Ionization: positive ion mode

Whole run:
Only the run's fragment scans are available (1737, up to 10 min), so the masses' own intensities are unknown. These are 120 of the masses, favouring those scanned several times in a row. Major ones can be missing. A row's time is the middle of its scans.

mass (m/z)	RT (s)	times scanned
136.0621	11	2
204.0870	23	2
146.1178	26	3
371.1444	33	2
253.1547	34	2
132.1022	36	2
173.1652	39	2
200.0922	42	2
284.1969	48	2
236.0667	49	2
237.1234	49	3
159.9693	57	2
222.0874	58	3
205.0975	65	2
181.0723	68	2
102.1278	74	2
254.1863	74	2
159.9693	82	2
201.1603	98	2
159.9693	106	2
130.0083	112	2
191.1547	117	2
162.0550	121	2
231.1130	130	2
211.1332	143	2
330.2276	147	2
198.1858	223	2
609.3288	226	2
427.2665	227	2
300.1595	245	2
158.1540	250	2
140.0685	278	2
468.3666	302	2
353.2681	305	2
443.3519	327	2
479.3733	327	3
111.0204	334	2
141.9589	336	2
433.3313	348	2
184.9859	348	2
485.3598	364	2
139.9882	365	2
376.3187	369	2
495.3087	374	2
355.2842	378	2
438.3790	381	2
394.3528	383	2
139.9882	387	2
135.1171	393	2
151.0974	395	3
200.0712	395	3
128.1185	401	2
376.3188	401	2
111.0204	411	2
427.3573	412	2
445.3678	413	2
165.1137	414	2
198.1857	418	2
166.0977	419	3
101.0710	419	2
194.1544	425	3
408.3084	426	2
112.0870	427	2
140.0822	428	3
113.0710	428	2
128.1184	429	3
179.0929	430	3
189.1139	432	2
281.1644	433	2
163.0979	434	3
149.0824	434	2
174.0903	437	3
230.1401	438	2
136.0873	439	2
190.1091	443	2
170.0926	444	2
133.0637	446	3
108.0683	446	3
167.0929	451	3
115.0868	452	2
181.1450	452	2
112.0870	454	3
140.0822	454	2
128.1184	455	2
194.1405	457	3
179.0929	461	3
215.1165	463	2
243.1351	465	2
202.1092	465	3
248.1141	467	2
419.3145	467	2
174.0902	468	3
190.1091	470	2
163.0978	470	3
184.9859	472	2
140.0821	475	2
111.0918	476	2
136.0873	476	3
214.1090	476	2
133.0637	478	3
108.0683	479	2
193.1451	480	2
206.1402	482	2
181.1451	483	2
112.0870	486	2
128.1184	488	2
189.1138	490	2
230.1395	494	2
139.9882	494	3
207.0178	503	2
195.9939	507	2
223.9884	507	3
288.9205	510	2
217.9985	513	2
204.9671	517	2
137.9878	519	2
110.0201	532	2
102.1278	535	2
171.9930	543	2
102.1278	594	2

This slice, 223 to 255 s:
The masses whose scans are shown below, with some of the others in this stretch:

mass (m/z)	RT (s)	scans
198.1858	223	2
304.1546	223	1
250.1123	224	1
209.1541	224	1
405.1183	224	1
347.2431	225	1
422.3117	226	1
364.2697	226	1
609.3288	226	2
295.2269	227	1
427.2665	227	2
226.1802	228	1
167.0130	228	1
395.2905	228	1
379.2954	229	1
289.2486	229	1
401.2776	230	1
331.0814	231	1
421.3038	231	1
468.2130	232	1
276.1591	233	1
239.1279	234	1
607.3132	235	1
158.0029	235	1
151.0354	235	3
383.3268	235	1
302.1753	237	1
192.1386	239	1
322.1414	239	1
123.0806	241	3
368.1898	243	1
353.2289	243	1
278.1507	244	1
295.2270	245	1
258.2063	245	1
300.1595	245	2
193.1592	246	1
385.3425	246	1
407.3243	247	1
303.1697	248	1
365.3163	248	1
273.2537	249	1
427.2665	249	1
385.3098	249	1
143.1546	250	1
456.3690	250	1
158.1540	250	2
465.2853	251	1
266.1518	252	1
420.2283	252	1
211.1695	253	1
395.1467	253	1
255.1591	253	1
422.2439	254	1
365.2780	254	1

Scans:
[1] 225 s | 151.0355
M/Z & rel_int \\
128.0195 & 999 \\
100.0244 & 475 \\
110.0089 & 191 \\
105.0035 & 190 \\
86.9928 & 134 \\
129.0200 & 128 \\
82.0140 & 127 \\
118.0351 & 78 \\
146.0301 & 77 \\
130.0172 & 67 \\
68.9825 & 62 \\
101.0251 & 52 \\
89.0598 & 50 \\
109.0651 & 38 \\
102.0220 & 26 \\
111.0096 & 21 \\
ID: Likely magnesium adduct ion: MgC5H7N2O2+. Confidence 0.79.

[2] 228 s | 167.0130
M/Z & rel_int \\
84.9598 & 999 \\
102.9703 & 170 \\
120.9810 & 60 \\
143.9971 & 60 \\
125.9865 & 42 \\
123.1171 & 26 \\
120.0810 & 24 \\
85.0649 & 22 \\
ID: Likely inorganic or metal-containing ion. Confidence 0.80.

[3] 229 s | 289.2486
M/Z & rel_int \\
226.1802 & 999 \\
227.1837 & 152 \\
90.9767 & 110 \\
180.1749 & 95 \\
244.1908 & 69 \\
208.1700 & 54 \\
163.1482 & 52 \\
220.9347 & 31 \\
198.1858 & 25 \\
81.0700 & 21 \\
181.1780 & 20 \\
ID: Ion formula probably C15H33N2O3+. Confidence 0.61.
Fragment ions:
- 163.1482 = C12H19+
- 180.1749 = C12H22N+
- 208.1700 = C13H22NO+
- 226.1802 = C13H24NO2+
- 244.1908 = C13H26NO3+

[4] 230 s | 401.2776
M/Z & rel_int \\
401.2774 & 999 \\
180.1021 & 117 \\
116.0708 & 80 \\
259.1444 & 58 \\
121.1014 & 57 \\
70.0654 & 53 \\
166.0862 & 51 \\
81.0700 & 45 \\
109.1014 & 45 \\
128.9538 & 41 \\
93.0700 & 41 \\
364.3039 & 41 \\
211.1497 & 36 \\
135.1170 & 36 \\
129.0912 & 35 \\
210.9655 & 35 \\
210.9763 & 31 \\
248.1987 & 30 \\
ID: Ion C22H38N2NaO3+, likely [M+Na]+ of C22H38N2O3; structure open. Another ion of the same compound would help confirm this. Confidence 0.74.
Fragment ions:
- 70.0654 = C4H8N+
- 81.0700 = C6H9+
- 93.0700 = C7H9+
- 109.1014 = C8H13+
- 116.0708 = C5H10NO2+
- 121.1014 = C9H13+
- 129.0912 = C7H13O2+
- 135.1170 = C10H15+
- 166.0862 = C9H12NO2+
- 180.1021 = C10H14NO2+
- 248.1987 = C14H27NNaO+
- 401.2774 = precursor

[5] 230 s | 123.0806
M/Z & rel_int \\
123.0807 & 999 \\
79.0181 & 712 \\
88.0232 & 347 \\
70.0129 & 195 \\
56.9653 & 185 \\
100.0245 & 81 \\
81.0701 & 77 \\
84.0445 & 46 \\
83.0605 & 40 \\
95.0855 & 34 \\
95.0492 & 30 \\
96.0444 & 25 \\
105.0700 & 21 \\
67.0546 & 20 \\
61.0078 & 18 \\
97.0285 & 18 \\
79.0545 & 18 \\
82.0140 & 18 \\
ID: Ion C8H11O+, likely [M+H]+ of C8H10O; structure open.

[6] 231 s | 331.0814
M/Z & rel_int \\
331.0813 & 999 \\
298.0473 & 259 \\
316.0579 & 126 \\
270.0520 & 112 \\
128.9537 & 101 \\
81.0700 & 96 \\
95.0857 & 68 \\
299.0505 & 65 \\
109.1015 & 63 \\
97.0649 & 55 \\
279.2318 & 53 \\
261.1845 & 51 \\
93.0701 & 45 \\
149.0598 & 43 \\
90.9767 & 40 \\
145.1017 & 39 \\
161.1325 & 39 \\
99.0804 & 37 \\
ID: Composition C17H15O7+; not identified further.

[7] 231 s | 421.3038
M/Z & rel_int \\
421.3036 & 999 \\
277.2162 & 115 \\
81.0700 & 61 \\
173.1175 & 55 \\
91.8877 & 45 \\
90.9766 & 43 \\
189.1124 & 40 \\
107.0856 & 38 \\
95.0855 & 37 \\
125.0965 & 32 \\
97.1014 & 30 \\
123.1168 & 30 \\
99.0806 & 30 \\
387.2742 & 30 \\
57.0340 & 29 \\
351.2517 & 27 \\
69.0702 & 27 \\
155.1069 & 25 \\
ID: Low-mass fragments fit 173.1175 C9H17O3+, 155.1069 C9H15O2+, 125.0965 C8H13O+, 123.1168 C9H15+, 107.0856 C8H11+, 99.0806 C6H11O+, 97.1014 C7H13+, 95.0855 C7H11+, 81.0700 C6H9+, 69.0702 C5H9+, 57.0340 C3H5O+.

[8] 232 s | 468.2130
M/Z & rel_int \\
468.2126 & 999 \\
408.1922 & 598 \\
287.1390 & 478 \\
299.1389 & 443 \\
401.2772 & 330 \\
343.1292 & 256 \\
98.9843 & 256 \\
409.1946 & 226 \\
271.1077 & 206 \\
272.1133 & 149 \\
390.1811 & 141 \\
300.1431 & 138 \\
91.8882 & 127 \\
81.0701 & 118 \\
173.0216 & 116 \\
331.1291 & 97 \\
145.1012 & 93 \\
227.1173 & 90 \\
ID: Composition C25H30N3O6+; not identified further. This scan alone may not settle the call. Confidence 0.93.
Fragment ions:
- 81.0701 = C6H9+
- 145.1012 = C11H13+
- 227.1173 = C14H15N2O+
- 271.1077 = C15H15N2O3+
- 272.1133 = C12H18NO6+
- 287.1390 = C16H19N2O3+
- 299.1389 = C17H19N2O3+
- 331.1291 = C17H19N2O5+
- 343.1292 = C18H19N2O5+
- 390.1811 = C23H24N3O3+
- 408.1922 = C23H26N3O4+
- 468.2126 = precursor

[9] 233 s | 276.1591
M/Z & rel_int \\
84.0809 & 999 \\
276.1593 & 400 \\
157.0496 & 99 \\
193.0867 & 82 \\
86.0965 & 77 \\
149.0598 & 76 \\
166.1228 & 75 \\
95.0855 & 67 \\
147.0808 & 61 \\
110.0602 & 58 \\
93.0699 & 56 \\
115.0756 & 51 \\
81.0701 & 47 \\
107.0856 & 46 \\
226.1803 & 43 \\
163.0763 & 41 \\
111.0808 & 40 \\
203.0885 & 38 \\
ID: Ion C16H22NO3+, likely [M+H]+ of C16H21NO3; structure open. Confidence 0.77.
Fragment ions:
- 81.0701 = C6H9+
- 84.0809 = C5H10N+
- 86.0965 = C5H12N+
- 93.0699 = C7H9+
- 95.0855 = C7H11+
- 107.0856 = C8H11+
- 110.0602 = C6H8NO+
- 115.0756 = C6H11O2+
- 147.0808 = C10H11O+
- 149.0598 = C9H9O2+
- 163.0763 = C10H11O2+
- 166.1228 = C10H16NO+
- 193.0867 = C11H13O3+
- 276.1593 = precursor
Ranked candidates for C16H21NO3 [M+H]+:
- O=C(CCCCc1ccc(O)c(O)c1)N1C=CCCC1 (in silico), p=0.20
- none of these, p=0.80

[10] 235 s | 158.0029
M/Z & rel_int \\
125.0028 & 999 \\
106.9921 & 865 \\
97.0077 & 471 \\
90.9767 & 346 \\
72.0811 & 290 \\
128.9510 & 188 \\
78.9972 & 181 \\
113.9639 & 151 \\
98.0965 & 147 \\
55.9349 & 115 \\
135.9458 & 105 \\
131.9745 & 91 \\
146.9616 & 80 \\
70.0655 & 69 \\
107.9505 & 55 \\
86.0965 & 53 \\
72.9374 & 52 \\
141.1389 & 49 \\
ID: Unassigned.

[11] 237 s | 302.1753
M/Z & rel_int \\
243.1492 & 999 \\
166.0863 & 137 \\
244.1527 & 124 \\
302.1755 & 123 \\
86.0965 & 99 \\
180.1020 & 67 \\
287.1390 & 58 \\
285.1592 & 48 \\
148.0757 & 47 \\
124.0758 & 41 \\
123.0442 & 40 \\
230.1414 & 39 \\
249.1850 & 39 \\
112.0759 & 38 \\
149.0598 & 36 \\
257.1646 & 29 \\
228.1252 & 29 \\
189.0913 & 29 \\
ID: Composition C18H24NO3+; not identified further. This scan alone may not settle the call. Some main peaks are unassigned, so the spectrum may be mixed.

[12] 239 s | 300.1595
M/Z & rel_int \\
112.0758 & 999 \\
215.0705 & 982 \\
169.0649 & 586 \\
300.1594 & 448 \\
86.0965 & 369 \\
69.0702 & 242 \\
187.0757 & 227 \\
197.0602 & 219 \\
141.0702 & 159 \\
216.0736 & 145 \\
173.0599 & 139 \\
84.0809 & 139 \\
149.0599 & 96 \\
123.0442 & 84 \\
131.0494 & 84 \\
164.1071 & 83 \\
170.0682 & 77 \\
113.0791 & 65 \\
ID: [M+H]+ of C18H21NO3; best candidate, uncertain: O=C(C=CC=CC=Cc1ccc(O)c(O)c1)N1CCCCC1. Confidence 0.56.
Fragment ions:
- 69.0702 = C5H9+
- 84.0809 = C5H10N+
- 86.0965 = C5H12N+
- 112.0758 = C6H10NO+
- 123.0442 = C7H7O2+
- 131.0494 = C9H7O+
- 141.0702 = C11H9+
- 149.0599 = C9H9O2+
- 164.1071 = C10H14NO+
- 169.0649 = C12H9O+
- 173.0599 = C11H9O2+
- 187.0757 = C12H11O2+
- 197.0602 = C13H9O2+
- 215.0705 = C13H11O3+
- 300.1594 = precursor
Ranked candidates for C18H21NO3 [M+H]+:
- O=C(C=CC=CC=Cc1ccc(O)c(O)c1)N1CCCCC1, p=0.56
- none of these, p=0.44

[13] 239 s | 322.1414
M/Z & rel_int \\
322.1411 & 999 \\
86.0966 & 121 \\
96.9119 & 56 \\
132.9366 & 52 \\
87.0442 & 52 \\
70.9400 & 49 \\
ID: Ion formula probably C18H21NNaO3+. Confidence 0.52.
Fragment ions:
- 86.0966 = C5H12N+
- 87.0442 = C4H7O2+
- 322.1411 = precursor
Ranked candidates for C18H21NO3 [M+Na]+:
- Codeine, COc1ccc2c3c1OC1C(O)C=CC4C(C2)N(C)CCC341, p=0.47
- none of these, p=0.53

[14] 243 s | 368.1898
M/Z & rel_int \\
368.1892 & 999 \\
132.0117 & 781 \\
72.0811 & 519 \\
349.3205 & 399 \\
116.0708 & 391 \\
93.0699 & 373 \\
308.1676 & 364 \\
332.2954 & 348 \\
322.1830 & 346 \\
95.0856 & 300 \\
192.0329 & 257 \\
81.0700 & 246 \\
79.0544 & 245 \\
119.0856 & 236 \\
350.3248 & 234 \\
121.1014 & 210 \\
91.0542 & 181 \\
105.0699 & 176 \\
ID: Ion C19H30NO4S+, likely [M+H]+ of C19H29NO4S; structure open. Confidence 0.84.
Fragment ions:
- 72.0811 = C4H10N+
- 79.0544 = C6H7+
- 81.0700 = C6H9+
- 91.0542 = C7H7+
- 93.0699 = C7H9+
- 95.0856 = C7H11+
- 105.0699 = C8H9+
- 116.0708 = C5H10NO2+
- 119.0856 = C9H11+
- 121.1014 = C9H13+
- 132.0117 = C4H6NO2S+
- 192.0329 = C6H10NO4S+
- 308.1676 = C17H26NO2S+
- 322.1830 = C18H28NO2S+
- 368.1892 = precursor

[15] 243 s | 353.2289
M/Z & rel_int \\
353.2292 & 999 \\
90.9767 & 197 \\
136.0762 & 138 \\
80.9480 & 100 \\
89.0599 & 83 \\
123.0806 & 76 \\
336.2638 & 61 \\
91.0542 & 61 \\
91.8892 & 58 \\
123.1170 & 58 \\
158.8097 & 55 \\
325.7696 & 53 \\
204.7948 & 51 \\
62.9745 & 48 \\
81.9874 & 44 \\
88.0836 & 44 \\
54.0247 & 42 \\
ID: Ion formula probably C18H34NaO5+. This scan alone may not settle the call.

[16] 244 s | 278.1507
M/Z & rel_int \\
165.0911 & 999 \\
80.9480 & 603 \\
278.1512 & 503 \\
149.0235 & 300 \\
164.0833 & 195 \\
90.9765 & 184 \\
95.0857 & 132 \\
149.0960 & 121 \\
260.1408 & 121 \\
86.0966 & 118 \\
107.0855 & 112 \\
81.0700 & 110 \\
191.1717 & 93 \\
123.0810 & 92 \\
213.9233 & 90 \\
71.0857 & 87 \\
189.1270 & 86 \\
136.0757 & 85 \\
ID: Mass differences fit H2O to 260.1408. Low-mass fragments fit 149.0960 C10H13O+, 136.0757 C8H10NO+, 123.0810 C8H11O+, 107.0855 C8H11+, 95.0857 C7H11+, 86.0966 C5H12N+, 81.0700 C6H9+, 71.0857 C5H11+.

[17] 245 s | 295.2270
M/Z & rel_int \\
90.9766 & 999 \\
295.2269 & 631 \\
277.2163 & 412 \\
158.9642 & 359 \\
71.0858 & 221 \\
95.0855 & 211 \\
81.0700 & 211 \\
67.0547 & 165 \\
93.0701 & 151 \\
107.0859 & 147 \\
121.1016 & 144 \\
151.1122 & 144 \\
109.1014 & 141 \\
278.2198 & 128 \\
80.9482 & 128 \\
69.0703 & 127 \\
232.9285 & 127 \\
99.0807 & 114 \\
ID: Ion C18H31O3+, likely [M+H]+ of C18H30O3; structure open. Confidence 0.82.
Fragment ions:
- 67.0547 = C5H7+
- 69.0703 = C5H9+
- 71.0858 = C5H11+
- 81.0700 = C6H9+
- 93.0701 = C7H9+
- 95.0855 = C7H11+
- 99.0807 = C6H11O+
- 107.0859 = C8H11+
- 109.1014 = C8H13+
- 121.1016 = C9H13+
- 151.1122 = C10H15O+
- 277.2163 = C18H29O2+
- 295.2269 = precursor

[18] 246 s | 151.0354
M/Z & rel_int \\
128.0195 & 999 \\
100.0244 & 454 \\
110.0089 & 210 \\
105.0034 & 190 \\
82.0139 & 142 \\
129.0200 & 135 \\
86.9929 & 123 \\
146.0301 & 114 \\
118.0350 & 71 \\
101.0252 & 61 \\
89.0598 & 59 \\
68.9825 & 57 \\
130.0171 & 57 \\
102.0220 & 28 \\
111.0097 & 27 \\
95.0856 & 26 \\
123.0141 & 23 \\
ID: Likely magnesium adduct ion: MgC5H7N2O2+. Confidence 0.79.

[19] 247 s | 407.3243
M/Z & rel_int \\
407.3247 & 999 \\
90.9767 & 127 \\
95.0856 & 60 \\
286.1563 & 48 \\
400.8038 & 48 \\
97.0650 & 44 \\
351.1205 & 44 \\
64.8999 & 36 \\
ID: Composition C22H44N2NaO3+; not identified further. Another ion of the same compound would help confirm this.

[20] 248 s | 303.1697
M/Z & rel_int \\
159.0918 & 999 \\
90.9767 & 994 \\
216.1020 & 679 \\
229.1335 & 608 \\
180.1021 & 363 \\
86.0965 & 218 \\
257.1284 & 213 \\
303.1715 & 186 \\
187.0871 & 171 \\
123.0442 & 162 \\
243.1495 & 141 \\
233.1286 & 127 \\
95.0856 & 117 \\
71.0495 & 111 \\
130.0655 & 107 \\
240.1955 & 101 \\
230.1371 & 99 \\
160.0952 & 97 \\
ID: Ion C17H23N2O3+, likely [M+H]+ of C17H22N2O3; structure open. This scan alone may not settle the call. Confidence 0.76.
Fragment ions:
- 71.0495 = C4H7O+
- 86.0965 = C5H12N+
- 95.0856 = C7H11+
- 123.0442 = C7H7O2+
- 130.0655 = C9H8N+
- 159.0918 = C10H11N2+
- 180.1021 = C10H14NO2+
- 187.0871 = C11H11N2O+
- 216.1020 = C13H14NO2+
- 229.1335 = C14H17N2O+
- 233.1286 = C13H17N2O2+
- 243.1495 = C15H19N2O+
- 257.1284 = C15H17N2O2+
- 303.1715 = precursor
Ranked candidates for C17H22N2O3 [M+H]+:
- CCC1=C(C)C(=O)NC1=Cc1[nH]c(C)c(CCC(=O)O)c1C, p=0.14
- CCC1=C(C)C(=O)NC1=Cc1[nH]c(C)c(CC(=O)OC)c1C, p=0.03
- C=CC1=C(C)C(Cc2[nH]cc(CCC(=O)OC)c2C)NC1=O, p=0.03
- none of these, p=0.80

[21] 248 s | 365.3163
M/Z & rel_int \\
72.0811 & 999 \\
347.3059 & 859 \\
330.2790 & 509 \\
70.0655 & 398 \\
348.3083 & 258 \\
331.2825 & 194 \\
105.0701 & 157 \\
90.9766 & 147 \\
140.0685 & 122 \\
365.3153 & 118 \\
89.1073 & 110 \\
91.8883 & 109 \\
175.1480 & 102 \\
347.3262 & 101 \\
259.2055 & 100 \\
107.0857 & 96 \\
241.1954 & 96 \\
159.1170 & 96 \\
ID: A weak lead: FA 18:3;O amide of putrescine, C22H40N2O2, [M+H]+. Confidence 0.79.
Fragment ions:
- 70.0655 = C4H8N+
- 72.0811 = C4H10N+
- 89.1073 = C4H13N2+
- 105.0701 = C8H9+
- 107.0857 = C8H11+
- 159.1170 = C12H15+
- 175.1480 = C13H19+
- 330.2790 = C22H36NO+
- 347.3059 = C22H39N2O+
- 365.3153 = precursor

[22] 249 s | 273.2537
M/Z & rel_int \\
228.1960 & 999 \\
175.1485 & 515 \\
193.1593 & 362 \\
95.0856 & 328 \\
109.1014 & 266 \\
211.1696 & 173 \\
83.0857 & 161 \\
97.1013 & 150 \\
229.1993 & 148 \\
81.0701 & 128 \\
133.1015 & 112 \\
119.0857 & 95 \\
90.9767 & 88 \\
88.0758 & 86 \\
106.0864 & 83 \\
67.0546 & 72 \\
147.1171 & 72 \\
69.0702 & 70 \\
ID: Formula candidates: C15H33N2O2+, score 0.18. Mass differences fit C2H7N to 228.1960. Low-mass fragments fit 109.1014 C8H13+, 106.0864 C4H12NO2+, 97.1013 C7H13+, 95.0856 C7H11+, 88.0758 C4H10NO+, 83.0857 C6H11+, 81.0701 C6H9+, 69.0702 C5H9+, 67.0546 C5H7+.

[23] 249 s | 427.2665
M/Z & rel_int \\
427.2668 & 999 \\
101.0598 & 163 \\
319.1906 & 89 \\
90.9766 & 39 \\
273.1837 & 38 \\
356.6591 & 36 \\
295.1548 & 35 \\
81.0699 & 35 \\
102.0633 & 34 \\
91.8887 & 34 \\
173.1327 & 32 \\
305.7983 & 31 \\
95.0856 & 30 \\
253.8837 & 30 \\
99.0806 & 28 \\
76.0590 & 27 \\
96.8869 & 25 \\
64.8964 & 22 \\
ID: Low-mass fragments fit 173.1327 C13H17+, 101.0598 C5H9O2+, 99.0806 C6H11O+, 95.0856 C7H11+, 81.0699 C6H9+.

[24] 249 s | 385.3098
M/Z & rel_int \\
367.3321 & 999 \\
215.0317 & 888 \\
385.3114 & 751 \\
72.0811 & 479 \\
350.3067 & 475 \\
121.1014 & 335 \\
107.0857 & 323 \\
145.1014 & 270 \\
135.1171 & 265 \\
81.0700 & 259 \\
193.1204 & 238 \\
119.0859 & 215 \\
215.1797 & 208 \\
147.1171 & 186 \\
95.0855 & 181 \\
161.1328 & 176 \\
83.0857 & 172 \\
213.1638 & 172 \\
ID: Composition C26H41O2+; not identified further. Confidence 0.90. Likely class: Steroids and steroid derivatives.
Fragment ions:
- 81.0700 = C6H9+
- 83.0857 = C6H11+
- 95.0855 = C7H11+
- 107.0857 = C8H11+
- 119.0859 = C9H11+
- 121.1014 = C9H13+
- 135.1171 = C10H15+
- 145.1014 = C11H13+
- 147.1171 = C11H15+
- 161.1328 = C12H17+
- 213.1638 = C16H21+
- 215.1797 = C16H23+
- 385.3114 = precursor

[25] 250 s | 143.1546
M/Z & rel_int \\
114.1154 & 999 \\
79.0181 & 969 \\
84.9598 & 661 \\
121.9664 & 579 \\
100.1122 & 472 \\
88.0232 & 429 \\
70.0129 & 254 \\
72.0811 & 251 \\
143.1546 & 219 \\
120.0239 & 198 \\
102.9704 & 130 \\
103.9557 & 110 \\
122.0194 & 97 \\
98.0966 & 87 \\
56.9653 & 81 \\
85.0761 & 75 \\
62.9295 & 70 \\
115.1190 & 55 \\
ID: Ion C8H19N2+, likely [M+H]+ of C8H18N2; structure open. Some main peaks are unassigned, so the spectrum may be mixed.

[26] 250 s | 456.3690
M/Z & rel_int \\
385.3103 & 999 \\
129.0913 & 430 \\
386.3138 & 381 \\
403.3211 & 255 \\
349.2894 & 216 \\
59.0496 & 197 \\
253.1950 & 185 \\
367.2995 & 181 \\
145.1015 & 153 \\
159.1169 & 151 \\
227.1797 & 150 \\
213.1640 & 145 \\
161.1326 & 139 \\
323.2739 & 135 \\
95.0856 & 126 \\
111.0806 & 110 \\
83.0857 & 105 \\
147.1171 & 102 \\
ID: Tentatively CC(O)C(O)CCC(C)C1CCC2C3C(O)CC4CC(O)CCC4(C)C3CC(O)C12C or a related isomer (C26H46O5, [M+NH4]+). Confidence 0.52. Likely class: Steroids and steroid derivatives.
Fragment ions:
- 59.0496 = C3H7O+
- 83.0857 = C6H11+
- 95.0856 = C7H11+
- 111.0806 = C7H11O+
- 129.0913 = C7H13O2+
- 145.1015 = C11H13+
- 147.1171 = C11H15+
- 159.1169 = C12H15+
- 161.1326 = C12H17+
- 213.1640 = C16H21+
- 227.1797 = C17H23+
- 323.2739 = C24H35+
- 367.2995 = C26H39O+
- 385.3103 = C26H41O2+
- 403.3211 = C26H43O3+
Ranked candidates for C26H46O5 [M+NH4]+:
- CC(O)C(O)CCC(C)C1CCC2C3C(O)CC4CC(O)CCC4(C)C3CC(O)C12C, p=0.22
- CC(CCC(O)CCO)C1CCC2C3C(O)CC4CC(O)CCC4(C)C3CC(O)C12C, p=0.13
- none of these, p=0.65

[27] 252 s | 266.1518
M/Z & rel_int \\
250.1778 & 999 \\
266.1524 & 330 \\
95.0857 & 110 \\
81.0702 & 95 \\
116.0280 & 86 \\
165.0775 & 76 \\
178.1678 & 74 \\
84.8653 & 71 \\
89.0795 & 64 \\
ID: Ion formula probably C13H25KNO2+. Another ion of the same compound would help confirm this. Some main peaks are unassigned, so the spectrum may be mixed.

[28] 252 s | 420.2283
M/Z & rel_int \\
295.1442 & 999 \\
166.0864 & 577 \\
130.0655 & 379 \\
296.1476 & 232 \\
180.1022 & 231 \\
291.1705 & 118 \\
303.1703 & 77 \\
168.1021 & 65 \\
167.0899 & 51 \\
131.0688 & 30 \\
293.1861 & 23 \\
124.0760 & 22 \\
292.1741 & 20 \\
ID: Ion formula probably C25H30N3O3+. Confidence 0.61.
Fragment ions:
- 130.0655 = C9H8N+
- 166.0864 = C9H12NO2+
- 168.1021 = C9H14NO2+
- 180.1022 = C10H14NO2+
- 291.1705 = C16H23N2O3+
- 295.1442 = C18H19N2O2+
- 303.1703 = C17H23N2O3+

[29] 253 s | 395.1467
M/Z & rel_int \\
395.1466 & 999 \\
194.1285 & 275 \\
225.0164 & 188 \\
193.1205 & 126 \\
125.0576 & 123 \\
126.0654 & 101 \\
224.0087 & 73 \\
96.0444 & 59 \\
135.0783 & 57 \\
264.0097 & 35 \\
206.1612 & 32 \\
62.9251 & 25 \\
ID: Composition C21H24NaO6+; not identified further. Confidence 1.00. Likely class: Coumarins and derivatives.
Fragment ions:
- 125.0576 = C5H10NaO2+
- 135.0783 = C7H12NaO+
- 193.1205 = C10H18NaO2+
- 225.0164 = C11H6NaO4+
- 395.1466 = precursor

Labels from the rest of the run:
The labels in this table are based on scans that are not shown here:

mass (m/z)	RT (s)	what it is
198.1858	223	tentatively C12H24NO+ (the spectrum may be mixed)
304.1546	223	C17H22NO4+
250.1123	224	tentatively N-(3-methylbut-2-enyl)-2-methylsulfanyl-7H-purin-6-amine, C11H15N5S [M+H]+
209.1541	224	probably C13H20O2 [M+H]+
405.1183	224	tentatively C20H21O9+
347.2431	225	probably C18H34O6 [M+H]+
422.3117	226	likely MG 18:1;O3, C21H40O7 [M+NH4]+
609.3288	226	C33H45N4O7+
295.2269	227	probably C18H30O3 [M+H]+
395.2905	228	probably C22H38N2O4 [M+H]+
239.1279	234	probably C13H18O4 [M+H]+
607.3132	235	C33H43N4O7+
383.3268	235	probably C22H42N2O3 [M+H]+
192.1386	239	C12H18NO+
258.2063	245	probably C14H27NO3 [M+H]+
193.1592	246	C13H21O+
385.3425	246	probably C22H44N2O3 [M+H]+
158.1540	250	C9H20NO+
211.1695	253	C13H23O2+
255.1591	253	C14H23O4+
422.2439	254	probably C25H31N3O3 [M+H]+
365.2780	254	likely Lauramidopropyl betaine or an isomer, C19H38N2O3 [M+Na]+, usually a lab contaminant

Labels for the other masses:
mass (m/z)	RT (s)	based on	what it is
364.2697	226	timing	probably [M+NH4]+ of the molecule that gives 347.2431 (C18H34O6)
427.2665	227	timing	probably [M+Na]+ of the molecule that gives 422.3117 (likely MG 18:1;O3)
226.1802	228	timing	probably [M+NH4]+ of the molecule that gives 209.1541 (C13H20O2)
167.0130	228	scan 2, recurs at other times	probably an inorganic or metal-containing ion (perhaps background, or a peak's tail)
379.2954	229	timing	probably [M+H]+ of the molecule that gives 401.2776 (C22H38N2O3)
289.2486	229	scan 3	tentatively C15H33N2O3+
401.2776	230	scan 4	probably C22H38N2O3 [M+Na]+
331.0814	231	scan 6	probably C17H15O7+
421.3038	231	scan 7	no label
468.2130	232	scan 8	probably C25H30N3O6+
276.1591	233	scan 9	probably C16H21NO3 [M+H]+
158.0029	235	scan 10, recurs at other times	no label (perhaps background, or a peak's tail)
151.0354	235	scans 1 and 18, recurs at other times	probably a magnesium adduct ion (perhaps background, or a peak's tail)
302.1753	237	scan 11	probably C18H24NO3+ (the spectrum may be mixed)
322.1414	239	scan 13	tentatively C18H21NNaO3+
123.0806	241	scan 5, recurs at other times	probably C8H10O [M+H]+ (perhaps background, or a peak's tail)
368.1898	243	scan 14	probably C19H29NO4S [M+H]+
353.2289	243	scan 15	tentatively C18H34NaO5+
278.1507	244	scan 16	no label
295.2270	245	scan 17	probably C18H30O3 [M+H]+
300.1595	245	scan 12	tentatively O=C(C=CC=CC=Cc1ccc(O)c(O)c1)N1CCCCC1, C18H21NO3 [M+H]+
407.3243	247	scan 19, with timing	probably [M+Na]+ of the molecule that gives 385.3425 (C22H44N2O3)
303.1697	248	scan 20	probably C17H22N2O3 [M+H]+
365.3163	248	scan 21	tentatively FA 18:3;O amide of putrescine, C22H40N2O2 [M+H]+
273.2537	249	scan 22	no label
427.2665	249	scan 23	no label
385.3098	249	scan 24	C26H41O2+
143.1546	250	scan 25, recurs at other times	probably C8H18N2 [M+H]+ (the spectrum may be mixed) (perhaps background, or a peak's tail)
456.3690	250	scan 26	tentatively CC(O)C(O)CCC(C)C1CCC2C3C(O)CC4CC(O)CCC4(C)C3CC(O)C12C or an isomer, C26H46O5 [M+NH4]+
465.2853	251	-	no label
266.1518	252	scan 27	tentatively C13H25KNO2+ (the spectrum may be mixed)
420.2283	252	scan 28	tentatively C25H30N3O3+
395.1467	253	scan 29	C21H24NaO6+

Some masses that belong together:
- At 224 s, 2 masses probably come from one molecule, C13H20O2: 209.1541 [M+H]+ and 226.1802 [M+NH4]+.
- At 225 s, 2 masses probably come from one molecule, C18H34O6: 347.2431 [M+H]+ and 364.2697 [M+NH4]+.
- At 226 s, 2 masses probably come from one molecule, likely MG 18:1;O3 (C21H40O7): 422.3117 [M+NH4]+ and 427.2665 [M+Na]+.
- At 230 s, 2 masses probably come from one molecule, C22H38N2O3: 401.2776 [M+Na]+ and 379.2954 [M+H]+.
- At 246 s, 2 masses probably come from one molecule, C22H44N2O3: 385.3425 [M+H]+ and 407.3243 [M+Na]+.